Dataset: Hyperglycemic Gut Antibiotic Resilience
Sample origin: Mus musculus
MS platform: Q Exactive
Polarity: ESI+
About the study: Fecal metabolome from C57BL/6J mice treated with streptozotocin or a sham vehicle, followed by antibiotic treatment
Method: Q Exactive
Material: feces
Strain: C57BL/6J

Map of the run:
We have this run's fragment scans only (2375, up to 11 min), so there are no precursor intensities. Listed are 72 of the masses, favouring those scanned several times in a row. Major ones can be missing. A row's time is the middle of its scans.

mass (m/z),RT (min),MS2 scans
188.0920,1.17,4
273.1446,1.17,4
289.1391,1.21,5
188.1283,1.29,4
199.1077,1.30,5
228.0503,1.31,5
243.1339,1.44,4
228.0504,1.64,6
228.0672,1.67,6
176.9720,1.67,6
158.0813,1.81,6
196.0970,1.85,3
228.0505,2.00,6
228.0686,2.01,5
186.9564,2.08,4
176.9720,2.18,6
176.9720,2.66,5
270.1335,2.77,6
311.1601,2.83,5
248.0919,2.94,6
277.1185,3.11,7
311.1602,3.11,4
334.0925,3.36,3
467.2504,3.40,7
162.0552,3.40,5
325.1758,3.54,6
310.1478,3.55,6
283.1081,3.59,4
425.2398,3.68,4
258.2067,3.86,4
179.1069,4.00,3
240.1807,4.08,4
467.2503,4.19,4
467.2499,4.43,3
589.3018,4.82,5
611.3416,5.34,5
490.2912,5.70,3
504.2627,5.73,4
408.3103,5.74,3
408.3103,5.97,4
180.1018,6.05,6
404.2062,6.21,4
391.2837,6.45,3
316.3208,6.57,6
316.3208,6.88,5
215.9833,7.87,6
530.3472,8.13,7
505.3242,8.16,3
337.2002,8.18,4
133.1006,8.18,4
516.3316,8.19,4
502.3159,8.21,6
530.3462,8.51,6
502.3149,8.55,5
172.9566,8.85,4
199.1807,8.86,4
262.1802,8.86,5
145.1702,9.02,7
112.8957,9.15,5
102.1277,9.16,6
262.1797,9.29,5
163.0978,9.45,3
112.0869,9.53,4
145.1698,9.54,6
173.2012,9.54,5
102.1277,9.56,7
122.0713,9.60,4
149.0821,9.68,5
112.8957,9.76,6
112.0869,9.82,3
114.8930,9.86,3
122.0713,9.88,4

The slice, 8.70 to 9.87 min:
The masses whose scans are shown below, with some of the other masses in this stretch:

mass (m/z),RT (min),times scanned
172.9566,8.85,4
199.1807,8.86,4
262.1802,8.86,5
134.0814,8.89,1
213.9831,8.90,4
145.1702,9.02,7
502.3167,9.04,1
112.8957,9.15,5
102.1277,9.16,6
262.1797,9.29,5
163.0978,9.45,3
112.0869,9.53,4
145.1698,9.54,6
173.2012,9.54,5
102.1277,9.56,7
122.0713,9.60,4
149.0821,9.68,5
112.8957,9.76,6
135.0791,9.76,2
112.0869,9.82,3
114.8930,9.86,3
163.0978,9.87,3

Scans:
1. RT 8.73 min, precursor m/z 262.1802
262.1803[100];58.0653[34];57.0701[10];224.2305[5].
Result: C16H24NO2+; most likely C16H23NO2 as [M+H]+. No structure assigned.
Ranked candidates for C16H25NO3 [M+H-H2O]+: Axomadol, COc1cccc(C2(O)CC(O)CCC2CN(C)C)c1 (0.11); none of these (0.89)
Annotated peaks: m/z 262.1803 C16H24NO2+ (precursor); m/z 58.0653 C3H8N+; m/z 57.0701 C4H9+

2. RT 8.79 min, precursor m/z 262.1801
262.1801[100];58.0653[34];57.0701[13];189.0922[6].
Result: Tentative composition C16H24NO2+.
Annotated peaks: m/z 262.1801 C16H24NO2+ (precursor); m/z 58.0653 C3H8N+; m/z 57.0701 C4H9+

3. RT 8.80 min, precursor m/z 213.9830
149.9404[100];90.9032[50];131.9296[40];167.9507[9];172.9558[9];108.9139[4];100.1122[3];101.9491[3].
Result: Reads as inorganic or metal-containing ion.

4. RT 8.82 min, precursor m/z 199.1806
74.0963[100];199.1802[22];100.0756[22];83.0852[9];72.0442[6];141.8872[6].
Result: C11H23N2O+; most likely C11H22N2O as [M+H]+. No structure assigned. Likely class: Organic carbonic acids and derivatives.
Ranked candidates for C11H22N2O [M+H]+: 3-cyclohexyl-1,1-diethylurea, CCN(CC)C(=O)NC1CCCCC1 (0.20); none of these (0.80)
Annotated peaks: m/z 199.1802 C11H23N2O+ (precursor); m/z 100.0756 C5H10NO+ loss of C6H13N; m/z 83.0852 C6H11+; m/z 74.0963 C4H12N+; m/z 72.0442 C3H6NO+

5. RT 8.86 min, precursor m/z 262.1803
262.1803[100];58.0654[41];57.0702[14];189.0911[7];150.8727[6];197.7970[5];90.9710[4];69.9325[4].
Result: Tentative composition C16H24NO2+.
Annotated peaks: m/z 262.1803 C16H24NO2+ (precursor); m/z 189.0911 C12H13O2+ loss of C4H11N; m/z 58.0654 C3H8N+; m/z 57.0702 C4H9+

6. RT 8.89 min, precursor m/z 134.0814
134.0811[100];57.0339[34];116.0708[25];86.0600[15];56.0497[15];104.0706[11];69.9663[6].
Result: C5H12NO3+; most likely C5H11NO3 as [M+H]+. No structure assigned.
Ranked candidates for C5H11NO3 [M+H]+: [4-(hydroxymethyl)-1,3-oxazolidin-4-yl]methanol, OCC1(CO)COCN1 (0.30); 6-amino-1,3-dioxepan-5-ol, NC1COCOCC1O (0.05); none of these (0.65)
Annotated peaks: m/z 134.0811 C5H12NO3+ (precursor); m/z 116.0708 C5H10NO2+ loss of H2O; m/z 104.0706 C4H10NO2+ loss of CH2O; m/z 86.0600 C4H8NO+ loss of CH4O2; m/z 57.0339 C3H5O+ loss of C2H7NO2; m/z 56.0497 C3H6N+ loss of C2H6O3

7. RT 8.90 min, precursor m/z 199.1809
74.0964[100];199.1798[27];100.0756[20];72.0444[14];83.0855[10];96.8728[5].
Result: C11H23N2O+; most likely C11H22N2O as [M+H]+. No structure assigned. Likely class: Organic carbonic acids and derivatives.
Ranked candidates for C11H22N2O [M+H]+: 3-cyclohexyl-1,1-diethylurea, CCN(CC)C(=O)NC1CCCCC1 (0.20); none of these (0.80)
Annotated peaks: m/z 199.1798 C11H23N2O+ (precursor); m/z 100.0756 C5H10NO+ loss of C6H13N; m/z 83.0855 C6H11+; m/z 74.0964 C4H12N+; m/z 72.0444 C3H6NO+

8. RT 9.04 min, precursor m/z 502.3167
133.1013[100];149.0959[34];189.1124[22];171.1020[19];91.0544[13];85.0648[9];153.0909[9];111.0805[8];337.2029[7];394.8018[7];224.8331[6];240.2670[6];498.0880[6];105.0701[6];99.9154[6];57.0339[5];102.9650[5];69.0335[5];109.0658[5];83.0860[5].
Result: [M+NH4]+ of C29H40O6, probably CCCc1ccc(C2OC(C(O)CO)C3OC(c4ccc(CCC)cc4)OC(CCC)C3O2)cc1. Likely class: Benzene and substituted derivatives.
Ranked candidates for C29H40O6 [M+NH4]+: CCCc1ccc(C2OC(C(O)CO)C3OC(c4ccc(CCC)cc4)OC(CCC)C3O2)cc1 (0.77); none of these (0.23)
Annotated peaks: m/z 240.2670 C16H34N+; m/z 189.1124 C9H17O4+; m/z 171.1020 C9H15O3+; m/z 153.0909 C9H13O2+; m/z 149.0959 C10H13O+; m/z 133.1013 C10H13+; m/z 111.0805 C7H11O+; m/z 105.0701 C8H9+; m/z 91.0544 C7H7+ benzyl/tropylium; m/z 85.0648 C5H9O+; m/z 83.0860 C6H11+; m/z 69.0335 C4H5O+; m/z 57.0339 C3H5O+

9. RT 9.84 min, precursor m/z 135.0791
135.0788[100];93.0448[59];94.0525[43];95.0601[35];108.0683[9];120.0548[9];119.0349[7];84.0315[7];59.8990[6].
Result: Losses from the precursor: HCN to 108.0683. Small ions: 120.0548 C6H6N3+, 95.0601 C5H7N2+, 93.0448 C5H5N2+.

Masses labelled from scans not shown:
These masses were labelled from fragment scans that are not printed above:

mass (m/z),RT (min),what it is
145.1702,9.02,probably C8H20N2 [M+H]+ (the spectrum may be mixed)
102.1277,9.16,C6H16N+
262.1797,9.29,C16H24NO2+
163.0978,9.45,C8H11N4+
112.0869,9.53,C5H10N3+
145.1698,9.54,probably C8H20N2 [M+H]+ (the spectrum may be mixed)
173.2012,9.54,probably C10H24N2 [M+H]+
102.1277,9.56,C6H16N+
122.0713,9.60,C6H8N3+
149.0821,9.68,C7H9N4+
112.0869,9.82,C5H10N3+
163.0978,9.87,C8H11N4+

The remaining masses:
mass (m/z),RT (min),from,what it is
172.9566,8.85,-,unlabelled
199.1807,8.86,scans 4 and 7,probably C11H22N2O [M+H]+
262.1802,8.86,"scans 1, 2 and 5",probably C16H23NO2 [M+H]+
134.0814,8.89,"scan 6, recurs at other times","probably C5H11NO3 [M+H]+ (perhaps background, or a peak's tail)"
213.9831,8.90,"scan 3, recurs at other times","probably an inorganic or metal-containing ion (perhaps background, or a peak's tail)"
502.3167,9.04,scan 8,"likely CCCc1ccc(C2OC(C(O)CO)C3OC(c4ccc(CCC)cc4)OC(CCC)C3O2)cc1, C29H40O6 [M+NH4]+"
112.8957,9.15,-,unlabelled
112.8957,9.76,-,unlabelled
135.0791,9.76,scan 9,unlabelled
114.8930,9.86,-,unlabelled